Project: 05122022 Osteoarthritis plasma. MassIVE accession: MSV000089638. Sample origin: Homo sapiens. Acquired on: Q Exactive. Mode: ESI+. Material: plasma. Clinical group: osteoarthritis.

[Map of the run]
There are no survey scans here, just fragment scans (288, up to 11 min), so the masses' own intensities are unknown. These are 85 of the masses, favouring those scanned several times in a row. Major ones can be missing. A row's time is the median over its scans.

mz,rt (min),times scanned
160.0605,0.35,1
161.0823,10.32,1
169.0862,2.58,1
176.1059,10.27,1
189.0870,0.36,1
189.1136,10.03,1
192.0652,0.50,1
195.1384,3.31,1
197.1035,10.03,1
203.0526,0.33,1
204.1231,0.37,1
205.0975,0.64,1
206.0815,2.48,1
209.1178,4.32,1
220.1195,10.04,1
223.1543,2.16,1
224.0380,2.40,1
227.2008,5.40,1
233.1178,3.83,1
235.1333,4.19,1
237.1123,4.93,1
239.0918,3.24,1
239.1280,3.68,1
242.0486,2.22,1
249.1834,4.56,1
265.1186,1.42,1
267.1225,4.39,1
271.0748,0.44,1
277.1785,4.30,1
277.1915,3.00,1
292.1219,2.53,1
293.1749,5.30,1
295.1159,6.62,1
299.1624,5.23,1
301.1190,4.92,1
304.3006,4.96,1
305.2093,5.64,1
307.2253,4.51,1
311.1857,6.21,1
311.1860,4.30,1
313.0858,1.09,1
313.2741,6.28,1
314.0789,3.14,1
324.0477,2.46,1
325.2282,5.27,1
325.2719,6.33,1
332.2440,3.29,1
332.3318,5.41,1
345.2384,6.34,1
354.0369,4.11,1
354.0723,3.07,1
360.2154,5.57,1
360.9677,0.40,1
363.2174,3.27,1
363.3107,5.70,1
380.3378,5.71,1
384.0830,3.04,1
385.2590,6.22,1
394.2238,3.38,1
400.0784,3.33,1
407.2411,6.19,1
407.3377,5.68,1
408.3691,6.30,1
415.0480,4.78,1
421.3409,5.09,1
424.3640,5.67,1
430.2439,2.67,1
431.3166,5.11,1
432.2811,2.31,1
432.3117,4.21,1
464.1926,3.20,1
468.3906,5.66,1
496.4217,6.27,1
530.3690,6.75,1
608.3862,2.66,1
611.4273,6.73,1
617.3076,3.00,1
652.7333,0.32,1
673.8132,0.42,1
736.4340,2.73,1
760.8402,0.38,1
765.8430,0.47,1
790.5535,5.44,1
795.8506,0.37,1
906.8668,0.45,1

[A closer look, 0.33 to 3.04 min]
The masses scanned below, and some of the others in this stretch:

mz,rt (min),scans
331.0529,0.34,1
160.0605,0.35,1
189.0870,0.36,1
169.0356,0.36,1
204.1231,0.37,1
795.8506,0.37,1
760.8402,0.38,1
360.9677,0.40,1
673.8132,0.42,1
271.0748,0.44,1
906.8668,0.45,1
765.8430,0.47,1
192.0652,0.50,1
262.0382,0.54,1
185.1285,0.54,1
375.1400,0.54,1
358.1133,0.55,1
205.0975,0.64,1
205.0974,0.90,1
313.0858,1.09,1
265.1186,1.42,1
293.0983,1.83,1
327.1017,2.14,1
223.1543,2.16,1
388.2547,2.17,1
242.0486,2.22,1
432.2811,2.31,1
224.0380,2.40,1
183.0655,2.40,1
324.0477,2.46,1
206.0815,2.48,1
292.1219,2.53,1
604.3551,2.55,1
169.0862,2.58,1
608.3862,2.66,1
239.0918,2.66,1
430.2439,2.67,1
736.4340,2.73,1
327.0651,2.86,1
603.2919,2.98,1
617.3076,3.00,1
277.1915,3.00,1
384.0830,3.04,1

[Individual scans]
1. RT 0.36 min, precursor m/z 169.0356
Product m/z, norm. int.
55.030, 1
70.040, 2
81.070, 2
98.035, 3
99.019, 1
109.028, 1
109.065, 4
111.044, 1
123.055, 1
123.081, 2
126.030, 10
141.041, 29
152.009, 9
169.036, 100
Uric acid, C5H4N4O3, [M+H]+, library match (level 2). SMILES O=c1[nH]c(=O)c2[nH]c(=O)[nH]c2[nH]1.
Annotated peaks: 55.030 = C2H3N2+ (loss of C3H2N2O3); 98.035 = C3H4N3O+ (loss of C2HNO2); 99.019 = C3H3N2O2+ (loss of C2H2N2O); 126.030 = C4H4N3O2+ (loss of HNCO); 141.041 = C4H5N4O2+ (loss of CO); 169.036 = C5H5N4O3+ (precursor)

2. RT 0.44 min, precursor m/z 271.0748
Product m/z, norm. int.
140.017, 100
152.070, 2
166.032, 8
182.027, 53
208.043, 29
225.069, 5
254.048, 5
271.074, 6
The ion is C11H15N2O4S+.
Annotated peaks: 140.017 = C6H6NOS+ (loss of C5H9NO3); 166.032 = C8H8NOS+ (loss of C3H7NO3); 182.027 = C8H8NO2S+ (loss of C3H7NO2); 208.043 = C10H10NO2S+ (loss of CH5NO2); 225.069 = C10H13N2O2S+ (loss of CH2O2); 254.048 = C11H12NO4S+ (loss of NH3); 271.074 = C11H15N2O4S+ (precursor)

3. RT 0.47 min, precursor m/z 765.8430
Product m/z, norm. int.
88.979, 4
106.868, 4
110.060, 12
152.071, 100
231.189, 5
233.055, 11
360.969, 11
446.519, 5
Small ions: 152.071 C8H10NO2+, 110.060 C6H8NO+.

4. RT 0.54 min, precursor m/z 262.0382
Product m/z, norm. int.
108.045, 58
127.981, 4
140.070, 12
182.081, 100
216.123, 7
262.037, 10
Ion C9H12NO6S+, likely [M+H]+ of C9H11NO6S; structure open.
Structure candidates for C9H11NO6S [M+H]+, most likely first: (4-acetamido-2-methoxyphenyl) hydrogen sulfate, COc1cc(NC(C)=O)ccc1OS(=O)(=O)O 0.44; COc1ccc(NC(C)=O)cc1OS(=O)(=O)O (in silico) 0.08; not listed 0.48
Annotated peaks: 108.045 = C6H6NO+ (loss of C3H6O5S); 140.070 = C7H10NO2+ (loss of C2H2O4S); 182.081 = C9H12NO3+ (loss of SO3); 262.037 = C9H12NO6S+ (precursor)

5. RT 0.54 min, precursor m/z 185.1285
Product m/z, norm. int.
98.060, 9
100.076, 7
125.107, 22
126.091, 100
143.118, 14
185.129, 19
The ion is C9H17N2O2+.
Annotated peaks: 98.060 = C5H8NO+ (loss of C4H9NO); 100.076 = C5H10NO+ (loss of C4H7NO); 125.107 = C7H13N2+ (loss of C2H4O2); 126.091 = C7H12NO+ (loss of C2H5NO); 143.118 = C7H15N2O+ (loss of C2H2O); 185.129 = C9H17N2O2+ (precursor)

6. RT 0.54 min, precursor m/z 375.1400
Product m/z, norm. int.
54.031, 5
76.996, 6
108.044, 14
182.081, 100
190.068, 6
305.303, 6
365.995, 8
Ion formula probably C15H23N2O9+.
Annotated peaks: 108.044 = C6H6NO+; 182.081 = C9H12NO3+ (loss of C6H11NO6)

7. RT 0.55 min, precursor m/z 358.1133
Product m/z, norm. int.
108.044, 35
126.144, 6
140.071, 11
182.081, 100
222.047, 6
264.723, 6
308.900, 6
Tentatively COc1cc(NC(C)=O)ccc1OC1OC(C(=O)O)C(O)C(O)C1O or a related isomer (C15H19NO9, [M+H]+).
Annotated peaks: 108.044 = C6H6NO+; 140.071 = C7H10NO2+; 182.081 = C9H12NO3+ (loss of C6H8O6)

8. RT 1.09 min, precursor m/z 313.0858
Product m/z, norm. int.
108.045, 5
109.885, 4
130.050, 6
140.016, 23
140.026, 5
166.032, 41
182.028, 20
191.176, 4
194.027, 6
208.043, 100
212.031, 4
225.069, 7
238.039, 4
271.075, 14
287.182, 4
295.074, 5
Likely Acetaminophen mercapturate, CC(=O)Nc1ccc(O)c(SCC(NC(C)=O)C(=O)O)c1 (C13H16N2O5S, [M+H]+).
Structure candidates for C13H16N2O5S [M+H]+, most likely first: Acetaminophen mercapturate, CC(=O)Nc1ccc(O)c(SCC(NC(C)=O)C(=O)O)c1 0.74; not listed 0.26
Annotated peaks: 108.045 = C6H6NO+; 130.050 = C5H8NO3+ (*CC(NC(C)=O)C(=O)O); 140.016 = C6H6NOS+ (loss of C7H11NO4); 166.032 = C8H8NOS+ (loss of C5H9NO4); 182.028 = C8H8NO2S+ (*Sc1cc(NC(C)=O)ccc1O); 194.027 = C9H8NO2S+ (loss of C4H9NO3); 208.043 = C10H10NO2S+ (loss of C3H7NO3); 225.069 = C10H13N2O2S+ (loss of C3H4O3); 271.075 = C11H15N2O4S+ (loss of C2H2O); 295.074 = C13H15N2O4S+ (loss of H2O)

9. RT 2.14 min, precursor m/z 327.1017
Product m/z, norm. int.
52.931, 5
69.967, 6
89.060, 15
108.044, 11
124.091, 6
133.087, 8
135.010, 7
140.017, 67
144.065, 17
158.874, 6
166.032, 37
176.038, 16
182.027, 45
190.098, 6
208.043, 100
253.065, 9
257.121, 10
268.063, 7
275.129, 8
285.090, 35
Ion C14H19N2O5S+, likely [M+H]+ of C14H18N2O5S; structure open.
Structure candidates for C14H18N2O5S [M+H]+, most likely first: COC(=O)C(CSc1cc(NC(C)=O)ccc1O)NC(C)=O (in silico) 0.22; not listed 0.78
Annotated peaks: 89.060 = C4H9O2+; 108.044 = C6H6NO+; 133.087 = C6H13O3+ (loss of C8H6N2O2S); 140.017 = C6H6NOS+ (loss of C8H13NO4); 144.065 = C6H10NO3+ (loss of C8H9NO2S); 166.032 = C8H8NOS+ (loss of C6H11NO4); 176.038 = C6H10NO3S+ (loss of C8H9NO2); 182.027 = C8H8NO2S+ (loss of C6H11NO3); 208.043 = C10H10NO2S+ (loss of C4H9NO3); 253.065 = C11H13N2O3S+ (loss of C3H6O2); 285.090 = C12H17N2O4S+ (loss of C2H2O)

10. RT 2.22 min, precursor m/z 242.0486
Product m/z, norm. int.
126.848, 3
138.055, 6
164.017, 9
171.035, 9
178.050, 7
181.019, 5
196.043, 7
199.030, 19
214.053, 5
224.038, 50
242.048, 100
Ion C10H12NO4S+, likely [M+H]+ of C10H11NO4S; structure open.
Annotated peaks: 138.055 = C7H8NO2+ (loss of C3H4O2S); 164.017 = C8H6NOS+ (loss of C2H6O3); 171.035 = C7H9NO2S+•; 178.050 = C9H8NO3+ (loss of CH4OS); 196.043 = C9H10NO2S+ (loss of CH2O2); 199.030 = C8H9NO3S+•; 214.053 = C9H12NO3S+ (loss of CO); 224.038 = C10H10NO3S+ (loss of H2O); 242.048 = C10H12NO4S+ (precursor)

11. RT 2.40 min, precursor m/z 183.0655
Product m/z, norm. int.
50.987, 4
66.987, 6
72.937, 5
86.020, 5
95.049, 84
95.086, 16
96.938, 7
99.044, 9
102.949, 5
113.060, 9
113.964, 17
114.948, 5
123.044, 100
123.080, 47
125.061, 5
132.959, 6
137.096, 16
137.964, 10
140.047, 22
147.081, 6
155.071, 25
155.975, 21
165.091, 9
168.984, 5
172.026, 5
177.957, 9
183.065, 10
Tentative: Syringaldehyde (C9H10O4, [M+H]+), c1c(C=O)cc(OC)c(O)c1OC, or a close isomer.
Annotated peaks: 95.049 = C6H7O+ (loss of C3H4O3); 123.044 = C7H7O2+ (loss of C2H4O2); 140.047 = C7H8O3+•; 155.071 = C8H11O3+ (loss of CO); 183.065 = C9H11O4+ (precursor)

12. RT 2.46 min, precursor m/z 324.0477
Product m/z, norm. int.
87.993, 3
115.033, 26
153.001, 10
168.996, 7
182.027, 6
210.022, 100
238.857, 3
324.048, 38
Ion C13H14N3O3S2+, likely [M+H]+ of C13H13N3O3S2; structure open.
Annotated peaks: 115.033 = C4H7N2S+; 153.001 = C7H5O2S+ (loss of C6H9N3OS); 168.996 = C7H5O3S+ (loss of C6H9N3S); 182.027 = C8H8NO2S+ (loss of C5H6N2OS); 210.022 = C9H8NO3S+ (loss of C4H6N2S); 324.048 = C13H14N3O3S2+ (precursor)

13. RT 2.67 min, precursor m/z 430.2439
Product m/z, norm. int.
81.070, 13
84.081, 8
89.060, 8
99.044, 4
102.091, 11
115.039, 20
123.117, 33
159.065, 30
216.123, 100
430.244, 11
The ion is C21H36NO8+.
Annotated peaks: 81.070 = C6H9+; 84.081 = C5H10N+; 89.060 = C4H9O2+; 99.044 = C5H7O2+; 102.091 = C5H12NO+; 115.039 = C5H7O3+; 123.117 = C9H15+; 159.065 = C7H11O4+; 216.123 = C10H18NO4+; 430.244 = C21H36NO8+ (precursor)

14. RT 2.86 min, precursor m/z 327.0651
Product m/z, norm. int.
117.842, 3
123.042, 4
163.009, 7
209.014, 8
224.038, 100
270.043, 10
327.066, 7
Ion C13H15N2O6S+, likely [M+H]+ of C13H14N2O6S; structure open.
Annotated peaks: 224.038 = C10H10NO3S+ (loss of C3H5NO3); 270.043 = C11H12NO5S+ (loss of C2H3NO); 327.066 = C13H15N2O6S+ (precursor)

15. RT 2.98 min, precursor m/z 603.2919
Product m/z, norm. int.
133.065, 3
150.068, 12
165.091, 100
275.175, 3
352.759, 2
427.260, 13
Mass differences fit C6H8O6 to 427.260. Tentative formulas, best first: C31H43N2O10+, score 0.19.

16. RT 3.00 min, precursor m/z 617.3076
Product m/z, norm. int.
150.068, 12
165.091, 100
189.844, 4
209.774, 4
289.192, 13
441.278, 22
Ion C32H45N2O10+, likely [M+H]+ of C32H44N2O10; structure open.
Structure candidates for C32H44N2O10 [M+H]+, most likely first: COc1ccc(CCN(CCCC(C#N)(c2ccc(OC)c(OC)c2)C(C)C)C2OC(C(=O)O)C(O)C(O)C2O)cc1OC 0.46; COc1ccc(CCN(C)CCCC(C#N)(c2ccc(OC3OC(C(=O)O)C(O)C(O)C3O)c(OC)c2)C(C)C)cc1OC (in silico) 0.05; not listed 0.49
Annotated peaks: 150.068 = C9H10O2+•; 165.091 = C10H13O2+; 289.192 = C17H25N2O2+; 441.278 = C31H37O2+

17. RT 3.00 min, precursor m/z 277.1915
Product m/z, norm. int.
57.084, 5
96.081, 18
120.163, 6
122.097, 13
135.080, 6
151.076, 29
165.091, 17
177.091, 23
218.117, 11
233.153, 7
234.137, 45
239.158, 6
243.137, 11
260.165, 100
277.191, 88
Tentatively 5-amino-2-(3,4-dimethoxyphenyl)-2-propan-2-ylpentanenitrile, COc1ccc(C(C#N)(CCCN)C(C)C)cc1OC (C16H24N2O2, [M+H]+).
Structure candidates for C16H24N2O2 [M+H]+, most likely first: 5-amino-2-(3,4-dimethoxyphenyl)-2-propan-2-ylpentanenitrile, COc1ccc(C(C#N)(CCCN)C(C)C)cc1OC 0.53; not listed 0.47
Annotated peaks: 96.081 = C6H10N+ (loss of C10H15NO2); 122.097 = C8H12N+ (loss of C8H13NO2); 135.080 = C9H11O+ (loss of C7H14N2O); 151.076 = C9H11O2+ (loss of C7H14N2); 165.091 = C10H13O2+ (loss of C6H12N2); 177.091 = C11H13O2+ (loss of C5H12N2); 218.117 = C13H16NO2+ (loss of C3H9N); 234.137 = C13H18N2O2+•; 260.165 = C16H22NO2+ (loss of NH3); 277.191 = C16H25N2O2+ (precursor)

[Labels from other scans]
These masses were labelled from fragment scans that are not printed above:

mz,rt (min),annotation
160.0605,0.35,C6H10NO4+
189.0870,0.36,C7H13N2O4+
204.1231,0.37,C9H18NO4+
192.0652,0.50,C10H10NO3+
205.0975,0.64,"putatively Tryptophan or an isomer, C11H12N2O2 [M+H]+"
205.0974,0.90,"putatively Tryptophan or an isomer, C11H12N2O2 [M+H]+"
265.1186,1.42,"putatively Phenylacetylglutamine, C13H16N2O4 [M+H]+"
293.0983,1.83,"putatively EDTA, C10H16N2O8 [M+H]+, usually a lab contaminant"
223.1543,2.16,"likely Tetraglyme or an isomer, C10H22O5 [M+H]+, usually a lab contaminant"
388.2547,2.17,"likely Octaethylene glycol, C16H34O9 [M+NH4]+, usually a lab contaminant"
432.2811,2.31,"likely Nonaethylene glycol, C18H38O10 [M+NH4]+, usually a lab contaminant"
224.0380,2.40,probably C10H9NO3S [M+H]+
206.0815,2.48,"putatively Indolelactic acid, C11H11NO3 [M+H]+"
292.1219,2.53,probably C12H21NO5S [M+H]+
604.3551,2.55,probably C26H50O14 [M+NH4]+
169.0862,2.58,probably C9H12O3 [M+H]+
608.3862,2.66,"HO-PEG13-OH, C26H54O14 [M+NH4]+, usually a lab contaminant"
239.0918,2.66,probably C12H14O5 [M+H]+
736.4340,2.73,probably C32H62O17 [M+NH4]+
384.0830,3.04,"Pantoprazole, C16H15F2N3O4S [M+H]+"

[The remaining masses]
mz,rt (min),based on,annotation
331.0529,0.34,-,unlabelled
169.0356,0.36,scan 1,"putatively Uric acid, C5H4N4O3 [M+H]+"
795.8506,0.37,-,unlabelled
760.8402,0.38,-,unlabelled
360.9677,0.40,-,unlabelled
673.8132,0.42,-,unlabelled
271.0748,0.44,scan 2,C11H15N2O4S+
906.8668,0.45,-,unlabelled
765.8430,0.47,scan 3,unlabelled
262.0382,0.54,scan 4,probably C9H11NO6S [M+H]+
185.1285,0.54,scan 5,C9H17N2O2+
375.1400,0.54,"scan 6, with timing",probably [M+NH4]+ of the molecule that gives 358.1133 (tentatively COc1cc(NC(C)=O)ccc1OC1OC(C(=O)O)C(O)C(O)C1O or an isomer)
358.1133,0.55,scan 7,"tentatively COc1cc(NC(C)=O)ccc1OC1OC(C(=O)O)C(O)C(O)C1O or an isomer, C15H19NO9 [M+H]+"
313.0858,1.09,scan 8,"likely Acetaminophen mercapturate, C13H16N2O5S [M+H]+"
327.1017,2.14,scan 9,probably C14H18N2O5S [M+H]+
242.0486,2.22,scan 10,probably C10H11NO4S [M+H]+
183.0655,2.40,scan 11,"tentatively Syringaldehyde or an isomer, C9H10O4 [M+H]+"
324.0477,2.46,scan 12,probably C13H13N3O3S2 [M+H]+
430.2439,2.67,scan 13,C21H36NO8+
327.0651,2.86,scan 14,probably C13H14N2O6S [M+H]+
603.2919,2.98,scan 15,unlabelled
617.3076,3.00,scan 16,probably C32H44N2O10 [M+H]+
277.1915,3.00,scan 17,"tentatively 5-amino-2-(3,4-dimethoxyphenyl)-2-propan-2-ylpentanenitrile, C16H24N2O2 [M+H]+"

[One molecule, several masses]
- At 0.55 min, 2 masses probably come from one molecule, tentatively COc1cc(NC(C)=O)ccc1OC1OC(C(=O)O)C(O)C(O)C1O or an isomer (C15H19NO9): 358.1133 [M+H]+ and 375.1400 [M+NH4]+.